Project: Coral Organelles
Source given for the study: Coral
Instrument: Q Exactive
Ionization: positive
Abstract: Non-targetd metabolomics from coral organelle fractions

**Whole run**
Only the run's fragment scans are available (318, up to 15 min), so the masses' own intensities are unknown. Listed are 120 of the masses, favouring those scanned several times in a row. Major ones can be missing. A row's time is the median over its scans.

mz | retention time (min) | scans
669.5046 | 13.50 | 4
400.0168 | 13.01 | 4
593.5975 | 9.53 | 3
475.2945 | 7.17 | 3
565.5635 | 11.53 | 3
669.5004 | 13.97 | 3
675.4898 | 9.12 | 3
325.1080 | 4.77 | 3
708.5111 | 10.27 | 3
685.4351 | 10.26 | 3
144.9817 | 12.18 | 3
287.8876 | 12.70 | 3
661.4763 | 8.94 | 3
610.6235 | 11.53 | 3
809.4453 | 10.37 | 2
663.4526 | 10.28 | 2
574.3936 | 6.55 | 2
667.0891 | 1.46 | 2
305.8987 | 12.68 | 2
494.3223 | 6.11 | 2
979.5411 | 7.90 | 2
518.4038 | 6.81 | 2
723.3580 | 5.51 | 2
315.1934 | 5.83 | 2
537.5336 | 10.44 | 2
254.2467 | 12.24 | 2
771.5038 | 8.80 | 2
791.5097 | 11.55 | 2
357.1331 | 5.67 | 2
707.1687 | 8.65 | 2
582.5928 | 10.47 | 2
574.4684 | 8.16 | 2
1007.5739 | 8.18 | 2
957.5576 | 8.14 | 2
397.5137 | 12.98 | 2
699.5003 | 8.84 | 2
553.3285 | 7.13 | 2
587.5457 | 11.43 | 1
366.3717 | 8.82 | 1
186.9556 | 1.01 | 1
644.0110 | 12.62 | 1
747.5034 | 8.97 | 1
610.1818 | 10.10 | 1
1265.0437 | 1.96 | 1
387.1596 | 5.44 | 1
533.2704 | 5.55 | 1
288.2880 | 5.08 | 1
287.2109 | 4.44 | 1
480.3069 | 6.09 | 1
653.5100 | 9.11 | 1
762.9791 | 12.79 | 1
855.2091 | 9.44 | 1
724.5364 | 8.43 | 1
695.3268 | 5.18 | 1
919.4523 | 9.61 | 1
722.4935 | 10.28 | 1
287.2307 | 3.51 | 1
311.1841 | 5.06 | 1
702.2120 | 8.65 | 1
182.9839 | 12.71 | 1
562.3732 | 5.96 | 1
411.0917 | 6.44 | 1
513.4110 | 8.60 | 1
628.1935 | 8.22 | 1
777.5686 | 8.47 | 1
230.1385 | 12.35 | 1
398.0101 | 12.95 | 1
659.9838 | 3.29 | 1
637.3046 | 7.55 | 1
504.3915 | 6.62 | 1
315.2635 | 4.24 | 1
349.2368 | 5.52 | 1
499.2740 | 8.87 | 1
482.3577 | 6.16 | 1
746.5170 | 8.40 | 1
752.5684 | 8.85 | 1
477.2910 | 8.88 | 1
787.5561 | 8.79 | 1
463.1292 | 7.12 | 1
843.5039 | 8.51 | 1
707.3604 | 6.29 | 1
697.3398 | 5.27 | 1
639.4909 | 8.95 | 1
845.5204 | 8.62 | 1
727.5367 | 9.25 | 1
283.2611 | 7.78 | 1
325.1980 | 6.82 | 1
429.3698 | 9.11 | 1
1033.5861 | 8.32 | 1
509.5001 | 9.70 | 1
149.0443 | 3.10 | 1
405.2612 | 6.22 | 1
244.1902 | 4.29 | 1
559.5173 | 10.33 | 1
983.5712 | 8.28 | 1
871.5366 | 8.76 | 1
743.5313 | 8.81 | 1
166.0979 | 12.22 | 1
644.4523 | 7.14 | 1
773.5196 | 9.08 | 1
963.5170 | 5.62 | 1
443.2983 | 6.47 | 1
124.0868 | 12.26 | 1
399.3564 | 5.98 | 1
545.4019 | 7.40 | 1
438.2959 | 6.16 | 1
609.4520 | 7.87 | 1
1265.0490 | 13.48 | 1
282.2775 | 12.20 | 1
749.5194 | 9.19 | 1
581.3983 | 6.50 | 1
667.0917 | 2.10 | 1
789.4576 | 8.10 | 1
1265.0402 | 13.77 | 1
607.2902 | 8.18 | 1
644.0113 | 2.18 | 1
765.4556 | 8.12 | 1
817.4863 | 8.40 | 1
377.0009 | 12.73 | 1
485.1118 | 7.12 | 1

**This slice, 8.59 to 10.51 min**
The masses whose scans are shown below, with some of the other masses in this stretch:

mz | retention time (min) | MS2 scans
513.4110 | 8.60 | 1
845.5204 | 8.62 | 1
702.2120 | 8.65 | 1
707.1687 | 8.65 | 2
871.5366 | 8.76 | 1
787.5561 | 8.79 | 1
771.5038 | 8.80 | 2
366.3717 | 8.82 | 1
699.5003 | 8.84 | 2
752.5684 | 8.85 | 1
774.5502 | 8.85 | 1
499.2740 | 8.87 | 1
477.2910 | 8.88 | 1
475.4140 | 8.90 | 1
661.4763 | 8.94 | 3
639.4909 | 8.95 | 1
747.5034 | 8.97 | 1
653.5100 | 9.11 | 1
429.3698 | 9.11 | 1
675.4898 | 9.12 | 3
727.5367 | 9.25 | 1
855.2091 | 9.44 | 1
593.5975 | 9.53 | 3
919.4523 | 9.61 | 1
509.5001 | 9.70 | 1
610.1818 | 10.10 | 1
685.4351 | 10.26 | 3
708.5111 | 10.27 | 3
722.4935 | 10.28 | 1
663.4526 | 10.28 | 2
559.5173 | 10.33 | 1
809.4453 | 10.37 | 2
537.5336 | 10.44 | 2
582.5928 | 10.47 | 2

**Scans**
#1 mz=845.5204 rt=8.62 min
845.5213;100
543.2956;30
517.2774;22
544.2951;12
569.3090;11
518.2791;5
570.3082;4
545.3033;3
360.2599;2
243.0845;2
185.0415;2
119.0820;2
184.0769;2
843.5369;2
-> Best ion formula, uncertain: C49H74NaO10+. This scan alone may not settle the call.
Annotated peaks:
- 845.5213 precursor
- 569.3090 C31H46NaO8+
- 543.2956 C31H43O8+
- 517.2774 C27H42NaO8+
- 243.0845 C9H16NaO6+
- 185.0415 C6H10NaO5+

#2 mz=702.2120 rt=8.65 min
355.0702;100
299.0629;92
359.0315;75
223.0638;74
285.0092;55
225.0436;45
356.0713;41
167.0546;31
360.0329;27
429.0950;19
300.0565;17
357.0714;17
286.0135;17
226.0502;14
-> Likely siloxane background ion.

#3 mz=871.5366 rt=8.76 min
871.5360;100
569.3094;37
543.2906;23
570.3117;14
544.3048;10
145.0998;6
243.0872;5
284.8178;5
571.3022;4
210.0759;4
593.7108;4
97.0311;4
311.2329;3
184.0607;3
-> No formula scored well. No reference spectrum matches.

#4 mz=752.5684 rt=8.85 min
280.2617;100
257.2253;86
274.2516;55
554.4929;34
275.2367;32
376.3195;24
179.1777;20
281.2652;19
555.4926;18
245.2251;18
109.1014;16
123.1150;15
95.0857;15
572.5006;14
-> Composition C43H78NO9+; not identified further.

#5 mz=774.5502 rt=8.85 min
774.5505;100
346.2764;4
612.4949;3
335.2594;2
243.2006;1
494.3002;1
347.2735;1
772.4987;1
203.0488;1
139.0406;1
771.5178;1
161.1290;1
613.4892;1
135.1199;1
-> Best ion formula, uncertain: C43H77NNaO9+.

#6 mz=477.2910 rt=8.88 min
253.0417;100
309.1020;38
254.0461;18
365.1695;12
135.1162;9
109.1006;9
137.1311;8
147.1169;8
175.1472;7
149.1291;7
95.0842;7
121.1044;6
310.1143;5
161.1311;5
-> Small ions: 149.1291 C6H17N2O2+, 147.1169 C11H15+. No formula scored well. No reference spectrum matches.

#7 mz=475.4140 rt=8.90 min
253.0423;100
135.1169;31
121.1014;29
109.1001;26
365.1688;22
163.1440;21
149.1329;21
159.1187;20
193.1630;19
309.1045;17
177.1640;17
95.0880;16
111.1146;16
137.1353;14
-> Best ion formula, uncertain: C31H55O3+. Much of the strong signal is not assigned to this ion.

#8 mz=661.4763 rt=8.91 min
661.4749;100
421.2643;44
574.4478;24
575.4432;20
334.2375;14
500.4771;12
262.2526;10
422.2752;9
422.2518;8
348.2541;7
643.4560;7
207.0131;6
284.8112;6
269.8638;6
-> Best ion formula, uncertain: C36H66N2NaO7+.
Possible structures for C36H66N2O7 [M+Na]+ (probability):
- CC(C)CCCCCCCC=CCCC(=O)OC(CCCCCCCCCCC(C)C)CC(=O)NCC(=O)NC(CO)C(=O)O: 39%
- none of these: 61%
Annotated peaks:
- 661.4749 precursor
- 575.4432 C34H59N2O5+
- 574.4478 C35H60NO5+
- 422.2518 C21H37NNaO6+
- 348.2541 C21H34NO3+
- 334.2375 C20H32NO3+
- 262.2526 C18H32N+
- 207.0131 C7H6NNaO5+•

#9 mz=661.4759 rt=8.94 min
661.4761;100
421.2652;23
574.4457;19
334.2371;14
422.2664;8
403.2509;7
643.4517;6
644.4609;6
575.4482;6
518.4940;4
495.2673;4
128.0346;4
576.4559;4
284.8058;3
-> Best ion formula, uncertain: C36H66N2NaO7+. This scan alone may not settle the call.

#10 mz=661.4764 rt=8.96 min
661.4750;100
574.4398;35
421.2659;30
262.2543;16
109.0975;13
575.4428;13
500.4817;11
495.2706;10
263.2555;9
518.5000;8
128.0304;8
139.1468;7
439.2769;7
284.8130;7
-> Best ion formula, uncertain: C36H66N2NaO7+. This scan alone may not settle the call.

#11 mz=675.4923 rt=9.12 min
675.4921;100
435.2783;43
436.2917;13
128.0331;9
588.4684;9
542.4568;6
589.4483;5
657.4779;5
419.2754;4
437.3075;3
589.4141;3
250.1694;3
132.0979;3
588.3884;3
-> Best ion formula, uncertain: C37H68N2NaO7+.

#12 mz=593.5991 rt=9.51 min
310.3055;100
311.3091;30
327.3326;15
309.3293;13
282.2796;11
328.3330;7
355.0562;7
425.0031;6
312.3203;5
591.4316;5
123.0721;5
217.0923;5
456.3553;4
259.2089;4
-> Best ion formula, uncertain: C38H77N2O2+. This scan alone may not settle the call. Much of the strong signal is not assigned to this ion.

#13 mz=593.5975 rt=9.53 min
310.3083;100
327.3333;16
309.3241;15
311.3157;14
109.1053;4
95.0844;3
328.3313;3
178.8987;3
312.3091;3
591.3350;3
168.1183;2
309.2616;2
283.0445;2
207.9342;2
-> Best ion formula, uncertain: C38H77N2O2+. This scan alone may not settle the call.

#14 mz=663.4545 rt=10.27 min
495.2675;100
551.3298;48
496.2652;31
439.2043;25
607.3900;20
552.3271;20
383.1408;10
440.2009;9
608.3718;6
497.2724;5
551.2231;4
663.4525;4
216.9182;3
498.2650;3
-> Likely Tris(2,4-di-tert-butylphenyl)phosphate, CC(C)(C)c1ccc(OP(=O)(Oc2ccc(C(C)(C)C)cc2C(C)(C)C)Oc2ccc(C(C)(C)C)cc2C(C)(C)C)c(C(C)(C)C)c1 (C42H63O4P, [M+H]+). Class: Organic phosphoric acids and derivatives.
Possible structures for C42H63O4P [M+H]+ (probability):
- Tris(2,4-di-tert-butylphenyl)phosphate, CC(C)(C)c1ccc(OP(=O)(Oc2ccc(C(C)(C)C)cc2C(C)(C)C)Oc2ccc(C(C)(C)C)cc2C(C)(C)C)c(C(C)(C)C)c1: 82%
- none of these: 18%
Annotated peaks:
- 663.4525 precursor
- 607.3900 C38H56O4P+ (loss of C4H8)
- 551.3298 C34H48O4P+
- 495.2675 C30H40O4P+
- 439.2043 C26H32O4P+
- 383.1408 C22H24O4P+

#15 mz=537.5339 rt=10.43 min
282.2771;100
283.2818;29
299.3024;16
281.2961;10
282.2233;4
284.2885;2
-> Composition C34H69N2O2+; not identified further. This scan alone may not settle the call.

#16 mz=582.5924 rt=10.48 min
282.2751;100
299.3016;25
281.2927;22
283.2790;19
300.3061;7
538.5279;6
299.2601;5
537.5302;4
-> Best ion formula, uncertain: C36H76N3O2+. This scan alone may not settle the call. Much of the strong signal is not assigned to this ion.

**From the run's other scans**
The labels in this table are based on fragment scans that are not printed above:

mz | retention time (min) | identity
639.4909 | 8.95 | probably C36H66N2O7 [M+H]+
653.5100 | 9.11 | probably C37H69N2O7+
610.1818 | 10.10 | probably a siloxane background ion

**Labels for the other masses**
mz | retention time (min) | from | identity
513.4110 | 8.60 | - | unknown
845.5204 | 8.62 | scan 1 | tentatively C49H74NaO10+
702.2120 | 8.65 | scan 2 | probably a siloxane background ion
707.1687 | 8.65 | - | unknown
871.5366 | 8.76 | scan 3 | unknown
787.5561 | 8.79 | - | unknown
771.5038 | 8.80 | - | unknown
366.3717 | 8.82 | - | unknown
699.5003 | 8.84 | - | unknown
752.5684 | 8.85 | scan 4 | probably C43H78NO9+
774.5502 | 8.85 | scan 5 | tentatively C43H77NNaO9+
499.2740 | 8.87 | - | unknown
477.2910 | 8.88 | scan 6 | unknown
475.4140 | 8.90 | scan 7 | tentatively C31H55O3+ (the spectrum may be mixed)
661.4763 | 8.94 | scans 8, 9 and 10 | tentatively C36H66N2NaO7+
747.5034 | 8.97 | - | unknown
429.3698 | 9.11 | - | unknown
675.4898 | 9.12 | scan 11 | tentatively C37H68N2NaO7+
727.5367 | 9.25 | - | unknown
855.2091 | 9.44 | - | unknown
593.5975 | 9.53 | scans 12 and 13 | tentatively C38H77N2O2+ (the spectrum may be mixed)
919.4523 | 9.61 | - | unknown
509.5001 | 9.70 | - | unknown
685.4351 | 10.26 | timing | probably [M+Na]+ of the molecule that gives 663.4526 (likely Tris(2,4-di-tert-butylphenyl)phosphate), usually a lab contaminant
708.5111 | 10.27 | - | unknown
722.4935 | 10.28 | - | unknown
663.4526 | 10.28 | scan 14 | likely Tris(2,4-di-tert-butylphenyl)phosphate, C42H63O4P [M+H]+, usually a lab contaminant
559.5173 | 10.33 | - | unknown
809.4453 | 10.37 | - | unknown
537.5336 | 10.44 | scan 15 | probably C34H69N2O2+
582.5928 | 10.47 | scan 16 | tentatively C36H76N3O2+ (the spectrum may be mixed)

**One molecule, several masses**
- At 10.28 min, 2 masses probably come from one molecule, likely Tris(2,4-di-tert-butylphenyl)phosphate (C42H63O4P), usually a lab contaminant: 663.4526 [M+H]+ and 685.4351 [M+Na]+.